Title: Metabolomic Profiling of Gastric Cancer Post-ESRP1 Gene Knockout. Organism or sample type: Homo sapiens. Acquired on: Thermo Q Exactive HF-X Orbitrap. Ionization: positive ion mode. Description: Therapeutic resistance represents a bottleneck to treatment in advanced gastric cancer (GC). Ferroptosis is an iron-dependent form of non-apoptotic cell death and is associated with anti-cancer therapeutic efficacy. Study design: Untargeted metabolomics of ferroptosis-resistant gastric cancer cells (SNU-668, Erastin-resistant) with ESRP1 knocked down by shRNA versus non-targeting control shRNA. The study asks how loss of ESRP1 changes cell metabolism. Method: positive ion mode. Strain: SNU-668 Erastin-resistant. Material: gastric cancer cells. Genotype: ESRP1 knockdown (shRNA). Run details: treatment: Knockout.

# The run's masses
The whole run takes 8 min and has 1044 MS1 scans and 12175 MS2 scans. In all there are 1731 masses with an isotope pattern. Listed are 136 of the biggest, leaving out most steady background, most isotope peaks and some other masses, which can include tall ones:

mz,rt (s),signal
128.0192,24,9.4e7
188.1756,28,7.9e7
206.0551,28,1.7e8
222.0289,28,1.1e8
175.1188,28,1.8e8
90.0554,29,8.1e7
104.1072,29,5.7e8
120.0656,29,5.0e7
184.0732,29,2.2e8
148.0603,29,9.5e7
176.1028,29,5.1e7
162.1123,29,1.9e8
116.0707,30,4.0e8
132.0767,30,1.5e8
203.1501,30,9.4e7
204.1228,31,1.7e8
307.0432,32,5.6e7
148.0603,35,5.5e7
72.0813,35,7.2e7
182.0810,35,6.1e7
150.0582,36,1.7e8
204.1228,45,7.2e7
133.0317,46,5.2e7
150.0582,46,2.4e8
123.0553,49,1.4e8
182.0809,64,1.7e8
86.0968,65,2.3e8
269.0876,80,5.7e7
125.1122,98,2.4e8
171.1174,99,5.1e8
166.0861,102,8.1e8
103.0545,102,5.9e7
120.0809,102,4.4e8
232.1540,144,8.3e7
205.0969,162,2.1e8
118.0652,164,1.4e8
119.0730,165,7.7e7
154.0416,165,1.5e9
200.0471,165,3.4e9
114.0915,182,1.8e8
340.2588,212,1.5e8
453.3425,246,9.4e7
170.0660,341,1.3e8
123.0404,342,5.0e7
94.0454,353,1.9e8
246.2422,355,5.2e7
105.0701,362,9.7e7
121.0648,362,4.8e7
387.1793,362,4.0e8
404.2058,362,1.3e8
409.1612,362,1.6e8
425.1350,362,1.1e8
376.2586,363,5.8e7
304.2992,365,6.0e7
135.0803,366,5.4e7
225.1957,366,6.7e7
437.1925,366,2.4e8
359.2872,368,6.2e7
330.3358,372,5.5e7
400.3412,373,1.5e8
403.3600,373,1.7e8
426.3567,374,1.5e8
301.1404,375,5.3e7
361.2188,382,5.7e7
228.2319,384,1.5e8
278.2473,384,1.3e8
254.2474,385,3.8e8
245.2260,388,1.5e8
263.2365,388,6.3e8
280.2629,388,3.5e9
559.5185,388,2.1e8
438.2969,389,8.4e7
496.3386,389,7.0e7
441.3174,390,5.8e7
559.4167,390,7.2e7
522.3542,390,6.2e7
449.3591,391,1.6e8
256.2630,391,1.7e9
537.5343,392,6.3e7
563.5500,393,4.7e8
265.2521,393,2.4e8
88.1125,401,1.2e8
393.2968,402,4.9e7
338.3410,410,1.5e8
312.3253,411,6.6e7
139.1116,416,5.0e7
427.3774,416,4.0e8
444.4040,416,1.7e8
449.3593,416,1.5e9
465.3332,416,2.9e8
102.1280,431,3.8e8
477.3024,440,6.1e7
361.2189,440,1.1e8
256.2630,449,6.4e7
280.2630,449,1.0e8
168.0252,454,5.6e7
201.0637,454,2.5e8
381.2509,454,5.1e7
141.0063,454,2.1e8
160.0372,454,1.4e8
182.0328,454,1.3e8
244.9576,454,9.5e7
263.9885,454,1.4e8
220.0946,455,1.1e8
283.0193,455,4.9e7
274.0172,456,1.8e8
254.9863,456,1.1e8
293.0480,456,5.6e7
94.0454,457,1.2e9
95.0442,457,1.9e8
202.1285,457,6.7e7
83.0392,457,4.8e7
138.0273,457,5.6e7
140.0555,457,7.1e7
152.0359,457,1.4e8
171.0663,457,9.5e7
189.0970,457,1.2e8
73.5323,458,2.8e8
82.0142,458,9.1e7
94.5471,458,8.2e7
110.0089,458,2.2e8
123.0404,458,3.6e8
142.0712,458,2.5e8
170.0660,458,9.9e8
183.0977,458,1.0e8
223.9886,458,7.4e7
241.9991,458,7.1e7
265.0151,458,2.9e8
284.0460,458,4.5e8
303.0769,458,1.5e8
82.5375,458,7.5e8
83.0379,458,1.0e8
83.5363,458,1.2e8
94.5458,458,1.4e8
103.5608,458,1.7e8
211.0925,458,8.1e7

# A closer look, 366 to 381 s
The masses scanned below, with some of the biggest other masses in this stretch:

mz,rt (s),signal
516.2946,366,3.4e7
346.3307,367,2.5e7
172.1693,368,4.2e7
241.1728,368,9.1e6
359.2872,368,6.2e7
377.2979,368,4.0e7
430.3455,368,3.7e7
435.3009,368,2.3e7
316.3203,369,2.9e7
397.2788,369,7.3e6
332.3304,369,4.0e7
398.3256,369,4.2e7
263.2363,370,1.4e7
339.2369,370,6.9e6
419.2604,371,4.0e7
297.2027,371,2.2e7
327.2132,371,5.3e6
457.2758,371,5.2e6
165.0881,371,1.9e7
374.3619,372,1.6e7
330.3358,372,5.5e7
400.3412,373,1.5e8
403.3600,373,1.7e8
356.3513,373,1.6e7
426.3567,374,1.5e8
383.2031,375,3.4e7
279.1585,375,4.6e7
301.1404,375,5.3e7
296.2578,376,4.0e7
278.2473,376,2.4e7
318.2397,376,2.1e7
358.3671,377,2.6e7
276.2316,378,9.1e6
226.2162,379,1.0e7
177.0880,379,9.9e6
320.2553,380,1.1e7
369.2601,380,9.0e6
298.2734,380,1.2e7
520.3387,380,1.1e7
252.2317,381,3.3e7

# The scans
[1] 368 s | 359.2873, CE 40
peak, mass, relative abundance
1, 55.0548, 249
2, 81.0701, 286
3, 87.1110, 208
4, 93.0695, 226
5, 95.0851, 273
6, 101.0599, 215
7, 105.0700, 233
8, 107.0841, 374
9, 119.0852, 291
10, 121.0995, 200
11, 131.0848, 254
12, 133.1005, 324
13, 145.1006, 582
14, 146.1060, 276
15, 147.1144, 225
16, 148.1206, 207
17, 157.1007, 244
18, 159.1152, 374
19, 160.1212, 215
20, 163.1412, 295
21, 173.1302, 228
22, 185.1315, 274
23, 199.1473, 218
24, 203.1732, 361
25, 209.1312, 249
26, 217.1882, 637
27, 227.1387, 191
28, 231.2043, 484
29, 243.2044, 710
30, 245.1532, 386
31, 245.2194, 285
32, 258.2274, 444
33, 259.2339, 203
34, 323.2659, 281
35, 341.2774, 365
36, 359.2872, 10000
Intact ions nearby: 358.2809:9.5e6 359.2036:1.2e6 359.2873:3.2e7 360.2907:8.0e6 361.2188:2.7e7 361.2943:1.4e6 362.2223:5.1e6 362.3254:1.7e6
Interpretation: Precursor loses H2O to 341.2774. Fragments with one fitting formula: 157.1007 C12H13+, 119.0852 C9H11+, 105.0700 C8H9+, 101.0599 C5H9O2+, 95.0851 C7H11+, 93.0695 C7H9+, 81.0701 C6H9+, 55.0548 C4H7+.

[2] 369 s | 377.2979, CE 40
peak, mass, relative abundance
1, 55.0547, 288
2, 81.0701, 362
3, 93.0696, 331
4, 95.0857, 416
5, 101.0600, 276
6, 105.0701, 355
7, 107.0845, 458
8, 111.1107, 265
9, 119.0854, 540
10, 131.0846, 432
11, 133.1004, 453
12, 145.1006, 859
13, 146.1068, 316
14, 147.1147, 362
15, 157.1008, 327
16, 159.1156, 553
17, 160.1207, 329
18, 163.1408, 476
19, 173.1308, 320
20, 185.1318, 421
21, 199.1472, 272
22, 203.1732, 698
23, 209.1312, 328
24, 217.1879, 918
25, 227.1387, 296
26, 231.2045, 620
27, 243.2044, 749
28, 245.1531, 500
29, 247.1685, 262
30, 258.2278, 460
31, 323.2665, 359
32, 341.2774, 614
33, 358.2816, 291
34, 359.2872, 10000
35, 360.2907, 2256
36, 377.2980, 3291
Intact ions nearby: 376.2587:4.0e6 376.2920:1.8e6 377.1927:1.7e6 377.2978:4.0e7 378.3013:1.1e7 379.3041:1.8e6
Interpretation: Precursor loses H2O to 359.2872. Fragments with one fitting formula: 119.0854 C9H11+.

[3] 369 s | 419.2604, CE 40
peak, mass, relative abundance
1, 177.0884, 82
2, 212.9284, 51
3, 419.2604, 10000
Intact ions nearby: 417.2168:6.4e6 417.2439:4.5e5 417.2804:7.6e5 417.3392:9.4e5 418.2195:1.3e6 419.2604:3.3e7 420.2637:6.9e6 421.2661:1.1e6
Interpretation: Ion formula probably C19H40NaO8+. This ion alone may not settle the call.

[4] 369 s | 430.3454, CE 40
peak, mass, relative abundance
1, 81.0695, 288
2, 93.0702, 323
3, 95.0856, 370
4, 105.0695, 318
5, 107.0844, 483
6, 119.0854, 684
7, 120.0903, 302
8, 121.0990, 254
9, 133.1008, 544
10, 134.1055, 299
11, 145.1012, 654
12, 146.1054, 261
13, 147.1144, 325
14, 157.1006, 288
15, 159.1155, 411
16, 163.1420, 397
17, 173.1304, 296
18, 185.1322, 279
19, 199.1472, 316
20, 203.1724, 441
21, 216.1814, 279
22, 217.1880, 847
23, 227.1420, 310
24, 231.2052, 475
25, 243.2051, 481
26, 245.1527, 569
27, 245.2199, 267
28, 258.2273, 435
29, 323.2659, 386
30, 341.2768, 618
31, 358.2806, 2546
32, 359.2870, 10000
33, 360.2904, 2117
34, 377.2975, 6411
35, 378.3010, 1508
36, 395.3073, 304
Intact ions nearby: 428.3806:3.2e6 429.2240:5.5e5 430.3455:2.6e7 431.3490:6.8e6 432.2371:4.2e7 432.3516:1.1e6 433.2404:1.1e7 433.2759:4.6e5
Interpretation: Fragments with one fitting formula: 145.1012 C11H13+, 133.1008 C10H13+, 119.0854 C9H11+.

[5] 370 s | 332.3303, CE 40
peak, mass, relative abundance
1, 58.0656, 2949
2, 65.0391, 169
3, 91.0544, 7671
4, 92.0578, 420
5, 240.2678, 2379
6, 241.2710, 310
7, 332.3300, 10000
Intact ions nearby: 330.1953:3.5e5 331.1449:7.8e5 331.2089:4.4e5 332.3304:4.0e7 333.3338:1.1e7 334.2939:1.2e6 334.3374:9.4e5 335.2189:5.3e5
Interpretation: Likely Benzyl-dimethyl-tetradecylammonium, CCCCCCCCCCCCCC[N+](C)(C)Cc1ccccc1 or a close isomer (C23H42N, [M]+). Class: Benzene and substituted derivatives.
Assigned peaks:
58.0656 C3H8N+
91.0544 C7H7+
332.3300 C23H42N+ (precursor)

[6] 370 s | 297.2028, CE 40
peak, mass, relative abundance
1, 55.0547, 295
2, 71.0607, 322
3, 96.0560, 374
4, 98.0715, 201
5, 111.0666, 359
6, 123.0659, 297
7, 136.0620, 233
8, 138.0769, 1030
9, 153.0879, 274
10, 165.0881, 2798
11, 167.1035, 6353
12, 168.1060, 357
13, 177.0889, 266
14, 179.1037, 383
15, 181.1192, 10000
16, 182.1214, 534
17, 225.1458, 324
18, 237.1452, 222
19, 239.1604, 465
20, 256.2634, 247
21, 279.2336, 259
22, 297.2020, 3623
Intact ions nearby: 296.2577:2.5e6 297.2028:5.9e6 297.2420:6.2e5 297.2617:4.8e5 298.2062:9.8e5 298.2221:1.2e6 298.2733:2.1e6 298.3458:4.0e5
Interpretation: No confident match or formula.

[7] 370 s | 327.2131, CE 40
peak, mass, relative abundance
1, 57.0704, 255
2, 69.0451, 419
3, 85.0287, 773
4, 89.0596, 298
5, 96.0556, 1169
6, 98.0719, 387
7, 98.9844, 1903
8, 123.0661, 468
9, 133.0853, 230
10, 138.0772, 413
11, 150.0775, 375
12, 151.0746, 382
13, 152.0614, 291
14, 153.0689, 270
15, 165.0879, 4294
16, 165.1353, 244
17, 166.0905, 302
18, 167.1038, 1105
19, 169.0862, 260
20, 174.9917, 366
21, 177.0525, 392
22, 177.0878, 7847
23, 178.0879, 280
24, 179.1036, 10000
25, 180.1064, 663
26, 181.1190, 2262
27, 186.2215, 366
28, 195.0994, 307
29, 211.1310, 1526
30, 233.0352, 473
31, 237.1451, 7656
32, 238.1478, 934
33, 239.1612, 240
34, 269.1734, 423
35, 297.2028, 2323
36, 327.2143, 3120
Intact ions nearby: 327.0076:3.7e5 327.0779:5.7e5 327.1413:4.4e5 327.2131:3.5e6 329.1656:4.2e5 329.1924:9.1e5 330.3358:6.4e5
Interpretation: Precursor loses CH2O to 297.2028. Fragments with one fitting formula: 96.0556 C4H6N3+, 85.0287 C4H5O2+.

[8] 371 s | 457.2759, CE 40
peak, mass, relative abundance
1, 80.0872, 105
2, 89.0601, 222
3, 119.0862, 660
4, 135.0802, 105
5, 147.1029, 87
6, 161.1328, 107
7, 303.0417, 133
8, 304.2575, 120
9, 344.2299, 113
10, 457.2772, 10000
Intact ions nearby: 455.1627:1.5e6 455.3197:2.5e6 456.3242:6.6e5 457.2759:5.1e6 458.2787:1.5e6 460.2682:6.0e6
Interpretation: Fragments with one fitting formula: 161.1328 C12H17+, 119.0862 C9H11+, 89.0601 C4H9O2+. Often a marker: 89.0601 (polyethylene glycol unit); isomers are possible.

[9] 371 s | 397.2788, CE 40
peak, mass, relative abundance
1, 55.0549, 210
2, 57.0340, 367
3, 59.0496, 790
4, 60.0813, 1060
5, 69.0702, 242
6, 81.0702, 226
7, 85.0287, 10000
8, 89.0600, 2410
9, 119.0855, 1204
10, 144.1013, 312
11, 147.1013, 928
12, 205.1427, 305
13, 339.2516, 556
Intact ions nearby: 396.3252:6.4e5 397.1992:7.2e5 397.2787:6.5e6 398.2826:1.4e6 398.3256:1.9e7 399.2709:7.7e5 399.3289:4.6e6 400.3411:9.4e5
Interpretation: Ion formula probably C19H41O8+.
Chance of each structure for C19H40O8 [M+H]+:
CC(CO)OCC(C)OCC(C)OCC(C)OCC(C)OCCOCCO (in silico) (7%)
COCC(O)COC(C)COC(C)COC(C)COC(C)COC(C)CO (5%)
other (88%)
Assigned peaks:
59.0496 C3H7O+
85.0287 C4H5O2+
89.0600 C4H9O2+
119.0855 C9H11+
147.1013 C7H15O3+

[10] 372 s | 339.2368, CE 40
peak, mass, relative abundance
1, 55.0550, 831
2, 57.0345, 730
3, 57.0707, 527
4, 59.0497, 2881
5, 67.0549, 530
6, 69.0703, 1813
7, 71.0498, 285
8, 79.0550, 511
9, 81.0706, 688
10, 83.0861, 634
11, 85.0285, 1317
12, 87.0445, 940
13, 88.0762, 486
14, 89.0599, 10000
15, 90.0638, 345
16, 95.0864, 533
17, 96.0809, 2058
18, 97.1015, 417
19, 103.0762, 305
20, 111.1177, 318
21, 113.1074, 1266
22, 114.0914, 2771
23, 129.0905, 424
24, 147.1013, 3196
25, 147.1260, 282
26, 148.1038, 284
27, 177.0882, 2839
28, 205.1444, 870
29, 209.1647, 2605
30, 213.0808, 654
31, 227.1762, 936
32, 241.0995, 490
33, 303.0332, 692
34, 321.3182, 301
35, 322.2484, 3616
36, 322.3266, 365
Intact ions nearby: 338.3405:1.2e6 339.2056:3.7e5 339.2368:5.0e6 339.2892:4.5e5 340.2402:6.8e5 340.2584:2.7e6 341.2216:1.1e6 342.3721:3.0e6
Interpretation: Likely formula C16H34O7 ([M+H]+, ion C16H35O7+). Class: Organooxygen compounds.
Chance of each structure for C16H34O7 [M+H]+:
CC(O)COC(C)COC(C)COC(C)COCCOCCO (9%)
CC(CO)OCC(C)OCC(C)OCC(C)OCCOCCO (in silico) (3%)
other (88%)
Assigned peaks:
55.0550 C4H7+
57.0345 C3H5O+
57.0707 C4H9+
59.0497 C3H7O+
67.0549 C5H7+
69.0703 C5H9+
79.0550 C6H7+
81.0706 C6H9+
83.0861 C6H11+
85.0285 C4H5O2+
87.0445 C4H7O2+
89.0599 C4H9O2+
95.0864 C7H11+
97.1015 C7H13+
129.0905 C7H13O2+
147.1013 C7H15O3+
205.1444 C10H21O4+

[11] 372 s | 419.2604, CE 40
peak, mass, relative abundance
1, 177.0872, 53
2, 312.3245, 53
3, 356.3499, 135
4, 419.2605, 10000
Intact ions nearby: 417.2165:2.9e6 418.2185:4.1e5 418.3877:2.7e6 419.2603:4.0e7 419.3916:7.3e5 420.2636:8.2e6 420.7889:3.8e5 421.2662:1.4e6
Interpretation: Ion formula probably C19H40NaO8+. This ion alone may not settle the call.

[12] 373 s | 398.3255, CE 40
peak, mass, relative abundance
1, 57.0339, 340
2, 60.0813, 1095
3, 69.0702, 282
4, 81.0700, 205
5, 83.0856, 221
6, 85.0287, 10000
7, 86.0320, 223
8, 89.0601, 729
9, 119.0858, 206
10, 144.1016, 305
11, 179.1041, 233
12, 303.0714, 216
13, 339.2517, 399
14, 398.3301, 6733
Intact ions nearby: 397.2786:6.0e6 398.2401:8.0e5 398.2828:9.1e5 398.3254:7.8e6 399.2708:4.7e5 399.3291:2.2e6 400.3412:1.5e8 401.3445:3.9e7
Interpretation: Fragments are those of a acylcarnitine. Mass fits CAR 16:1, C23H43NO4, as [M+H]+.
Assigned peaks:
60.0813 C3H10N+
85.0287 C4H5O2+
398.3301 C23H44NO4+ (precursor)

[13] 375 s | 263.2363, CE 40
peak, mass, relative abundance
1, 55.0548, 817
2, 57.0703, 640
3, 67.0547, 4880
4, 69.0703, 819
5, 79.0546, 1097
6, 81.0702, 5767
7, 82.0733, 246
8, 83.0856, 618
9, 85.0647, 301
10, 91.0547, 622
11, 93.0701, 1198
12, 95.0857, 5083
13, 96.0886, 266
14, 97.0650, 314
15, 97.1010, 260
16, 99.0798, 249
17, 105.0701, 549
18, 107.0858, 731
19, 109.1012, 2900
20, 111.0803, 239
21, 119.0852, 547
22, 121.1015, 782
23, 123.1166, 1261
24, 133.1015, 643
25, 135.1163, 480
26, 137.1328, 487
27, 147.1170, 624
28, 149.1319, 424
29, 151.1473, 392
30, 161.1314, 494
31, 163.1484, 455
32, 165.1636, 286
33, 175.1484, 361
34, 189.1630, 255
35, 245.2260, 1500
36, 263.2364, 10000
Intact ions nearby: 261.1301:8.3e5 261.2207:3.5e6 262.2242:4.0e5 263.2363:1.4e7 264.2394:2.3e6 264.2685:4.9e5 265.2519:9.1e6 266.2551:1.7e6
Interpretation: Ion formula C18H31O+; adduct and structure open. Class: Fatty Acyls.
Assigned peaks:
55.0548 C4H7+
57.0703 C4H9+
67.0547 C5H7+
69.0703 C5H9+
79.0546 C6H7+
81.0702 C6H9+
83.0856 C6H11+
85.0647 C5H9O+
91.0547 C7H7+
93.0701 C7H9+
95.0857 C7H11+
97.0650 C6H9O+
97.1010 C7H13+
99.0798 C6H11O+
105.0701 C8H9+
107.0858 C8H11+
109.1012 C8H13+
111.0803 C7H11O+
119.0852 C9H11+
121.1015 C9H13+
123.1166 C9H15+
133.1015 C10H13+
135.1163 C10H15+
137.1328 C10H17+
147.1170 C11H15+
149.1319 C11H17+
163.1484 C12H19+
165.1636 C12H21+ loss of C6H10O
175.1484 C13H19+ loss of C5H12O
245.2260 C18H29+ loss of H2O
263.2364 C18H31O+ (precursor)

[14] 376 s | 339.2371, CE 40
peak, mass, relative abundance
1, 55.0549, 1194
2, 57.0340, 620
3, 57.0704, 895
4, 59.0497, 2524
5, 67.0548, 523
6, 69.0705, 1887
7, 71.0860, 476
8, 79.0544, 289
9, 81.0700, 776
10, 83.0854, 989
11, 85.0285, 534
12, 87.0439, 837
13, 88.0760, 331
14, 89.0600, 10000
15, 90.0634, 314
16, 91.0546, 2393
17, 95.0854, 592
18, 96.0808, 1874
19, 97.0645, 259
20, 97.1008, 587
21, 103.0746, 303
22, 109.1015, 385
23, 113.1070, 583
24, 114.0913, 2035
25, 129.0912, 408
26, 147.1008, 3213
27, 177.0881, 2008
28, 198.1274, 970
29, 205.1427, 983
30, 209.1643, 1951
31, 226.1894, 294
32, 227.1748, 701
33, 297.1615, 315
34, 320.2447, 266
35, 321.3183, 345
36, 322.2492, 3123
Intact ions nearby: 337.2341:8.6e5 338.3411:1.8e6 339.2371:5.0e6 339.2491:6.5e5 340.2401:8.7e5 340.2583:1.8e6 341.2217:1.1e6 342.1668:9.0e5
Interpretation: Likely formula C16H34O7 ([M+H]+, ion C16H35O7+). Class: Organooxygen compounds.
Chance of each structure for C16H34O7 [M+H]+:
CC(O)COC(C)COC(C)COC(C)COCCOCCO (9%)
CC(CO)OCC(C)OCC(C)OCC(C)OCCOCCO (in silico) (3%)
other (88%)
Assigned peaks:
55.0549 C4H7+
57.0340 C3H5O+
57.0704 C4H9+
59.0497 C3H7O+
67.0548 C5H7+
69.0705 C5H9+
71.0860 C5H11+
81.0700 C6H9+
83.0854 C6H11+
85.0285 C4H5O2+
87.0439 C4H7O2+
89.0600 C4H9O2+
91.0546 C7H7+
95.0854 C7H11+
97.1008 C7H13+
129.0912 C7H13O2+
147.1008 C7H15O3+
205.1427 C10H21O4+

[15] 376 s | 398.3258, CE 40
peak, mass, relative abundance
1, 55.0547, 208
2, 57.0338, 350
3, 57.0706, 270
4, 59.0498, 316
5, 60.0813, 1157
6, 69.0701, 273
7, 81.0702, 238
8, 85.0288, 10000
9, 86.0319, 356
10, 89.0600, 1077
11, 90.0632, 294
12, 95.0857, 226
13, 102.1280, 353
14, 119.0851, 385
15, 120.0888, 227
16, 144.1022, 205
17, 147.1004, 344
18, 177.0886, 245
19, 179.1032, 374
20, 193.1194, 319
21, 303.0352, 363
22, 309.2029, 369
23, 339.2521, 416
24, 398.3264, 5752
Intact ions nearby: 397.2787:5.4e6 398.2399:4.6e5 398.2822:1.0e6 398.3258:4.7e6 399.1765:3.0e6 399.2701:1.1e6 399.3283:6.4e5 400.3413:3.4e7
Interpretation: acylcarnitine; CAR 16:1; C23H43NO4; [M+H]+. The chain is known only by its carbons and double bonds.
Assigned peaks:
60.0813 C3H10N+
85.0288 C4H5O2+
339.2521 C20H35O4+ loss of C3H9N
398.3264 C23H44NO4+ (precursor)

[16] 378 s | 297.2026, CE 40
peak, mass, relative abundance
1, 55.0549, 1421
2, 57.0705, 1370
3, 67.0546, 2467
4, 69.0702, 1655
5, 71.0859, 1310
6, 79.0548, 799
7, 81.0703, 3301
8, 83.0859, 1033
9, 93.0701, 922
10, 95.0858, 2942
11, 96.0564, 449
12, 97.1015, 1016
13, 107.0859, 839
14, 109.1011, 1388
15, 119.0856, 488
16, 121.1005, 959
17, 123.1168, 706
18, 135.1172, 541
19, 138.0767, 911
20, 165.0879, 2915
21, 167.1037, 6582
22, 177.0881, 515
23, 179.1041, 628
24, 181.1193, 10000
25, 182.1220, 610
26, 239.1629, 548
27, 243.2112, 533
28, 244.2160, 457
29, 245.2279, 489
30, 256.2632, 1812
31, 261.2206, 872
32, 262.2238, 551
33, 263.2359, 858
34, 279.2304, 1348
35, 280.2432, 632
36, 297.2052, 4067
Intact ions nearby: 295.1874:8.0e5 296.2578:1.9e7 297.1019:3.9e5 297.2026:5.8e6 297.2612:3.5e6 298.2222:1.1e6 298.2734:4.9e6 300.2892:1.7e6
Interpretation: Fragments with one fitting formula: 97.1015 C7H13+, 95.0858 C7H11+, 93.0701 C7H9+, 83.0859 C6H11+, 81.0703 C6H9+, 79.0548 C6H7+, 71.0859 C5H11+, 69.0702 C5H9+, 67.0546 C5H7+, 57.0705 C4H9+, 55.0549 C4H7+.

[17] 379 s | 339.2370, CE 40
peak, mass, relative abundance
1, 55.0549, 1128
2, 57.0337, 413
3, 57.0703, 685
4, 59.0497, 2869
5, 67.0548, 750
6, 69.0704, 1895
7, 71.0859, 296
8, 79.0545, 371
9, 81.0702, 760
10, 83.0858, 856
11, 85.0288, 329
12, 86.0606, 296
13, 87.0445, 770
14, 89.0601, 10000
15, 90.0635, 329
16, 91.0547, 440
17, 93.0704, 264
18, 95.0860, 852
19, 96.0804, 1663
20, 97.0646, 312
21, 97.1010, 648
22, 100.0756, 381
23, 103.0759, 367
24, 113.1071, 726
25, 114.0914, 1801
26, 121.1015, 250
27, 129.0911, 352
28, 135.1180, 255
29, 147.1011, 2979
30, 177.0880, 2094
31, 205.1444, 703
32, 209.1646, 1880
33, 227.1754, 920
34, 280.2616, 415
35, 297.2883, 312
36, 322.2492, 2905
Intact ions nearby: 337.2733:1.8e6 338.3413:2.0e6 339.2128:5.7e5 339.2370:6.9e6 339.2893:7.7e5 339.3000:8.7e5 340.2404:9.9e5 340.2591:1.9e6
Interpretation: Likely formula C16H34O7 ([M+H]+, ion C16H35O7+).
Chance of each structure for C16H34O7 [M+H]+:
CC(O)COC(C)COC(C)COC(C)COCCOCCO (9%)
CC(CO)OCC(C)OCC(C)OCC(C)OCCOCCO (in silico) (3%)
other (88%)
Assigned peaks:
55.0549 C4H7+
57.0337 C3H5O+
57.0703 C4H9+
59.0497 C3H7O+
67.0548 C5H7+
69.0704 C5H9+
81.0702 C6H9+
83.0858 C6H11+
87.0445 C4H7O2+
89.0601 C4H9O2+
91.0547 C7H7+
95.0860 C7H11+
97.1010 C7H13+
147.1011 C7H15O3+
205.1444 C10H21O4+

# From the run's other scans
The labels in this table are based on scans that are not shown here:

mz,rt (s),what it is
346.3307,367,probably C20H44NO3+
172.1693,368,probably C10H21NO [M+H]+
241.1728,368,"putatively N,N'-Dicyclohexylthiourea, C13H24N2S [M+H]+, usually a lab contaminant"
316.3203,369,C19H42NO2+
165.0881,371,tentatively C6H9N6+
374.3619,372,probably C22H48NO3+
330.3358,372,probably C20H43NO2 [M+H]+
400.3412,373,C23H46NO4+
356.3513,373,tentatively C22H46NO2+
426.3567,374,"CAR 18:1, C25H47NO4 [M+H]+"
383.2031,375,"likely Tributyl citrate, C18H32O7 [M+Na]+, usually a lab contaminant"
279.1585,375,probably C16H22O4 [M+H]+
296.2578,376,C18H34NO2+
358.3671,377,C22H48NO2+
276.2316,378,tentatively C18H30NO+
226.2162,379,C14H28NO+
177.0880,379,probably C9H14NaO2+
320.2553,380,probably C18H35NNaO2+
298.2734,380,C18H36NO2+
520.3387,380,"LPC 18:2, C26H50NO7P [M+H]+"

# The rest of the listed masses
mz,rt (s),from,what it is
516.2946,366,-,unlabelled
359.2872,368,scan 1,unlabelled
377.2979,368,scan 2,unlabelled
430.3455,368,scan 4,unlabelled
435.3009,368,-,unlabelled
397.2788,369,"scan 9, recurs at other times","tentatively C19H41O8+ (perhaps background, or a peak's tail)"
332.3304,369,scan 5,"likely Benzyl-dimethyl-tetradecylammonium or an isomer, C23H42N [M]+, usually a lab contaminant"
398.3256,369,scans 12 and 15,"CAR 16:1, C23H43NO4 [M+H]+"
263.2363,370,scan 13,C18H31O+
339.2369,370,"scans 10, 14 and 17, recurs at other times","probably C16H34O7 [M+H]+ (perhaps background, or a peak's tail)"
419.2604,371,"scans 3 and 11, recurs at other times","tentatively C19H40NaO8+ (perhaps background, or a peak's tail)"
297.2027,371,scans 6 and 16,unlabelled
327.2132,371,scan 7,unlabelled
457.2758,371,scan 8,unlabelled
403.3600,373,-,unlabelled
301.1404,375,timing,probably [M+Na]+ of the molecule that gives 279.1585 (C16H22O4)
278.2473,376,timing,probably [M+H-H2O]+ of the molecule that gives 296.2578 (C18H33NO2)
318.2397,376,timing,probably [M+Na]+ of the molecule that gives 296.2578 (C18H33NO2)
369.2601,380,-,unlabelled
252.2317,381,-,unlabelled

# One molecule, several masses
- At 375 s, 2 masses probably come from one molecule, C16H22O4: 279.1585 [M+H]+ and 301.1404 [M+Na]+.
- At 376 s, 3 masses probably come from one molecule, C18H33NO2: 296.2578 [M+H]+, 318.2397 [M+Na]+ and 278.2473 [M+H-H2O]+.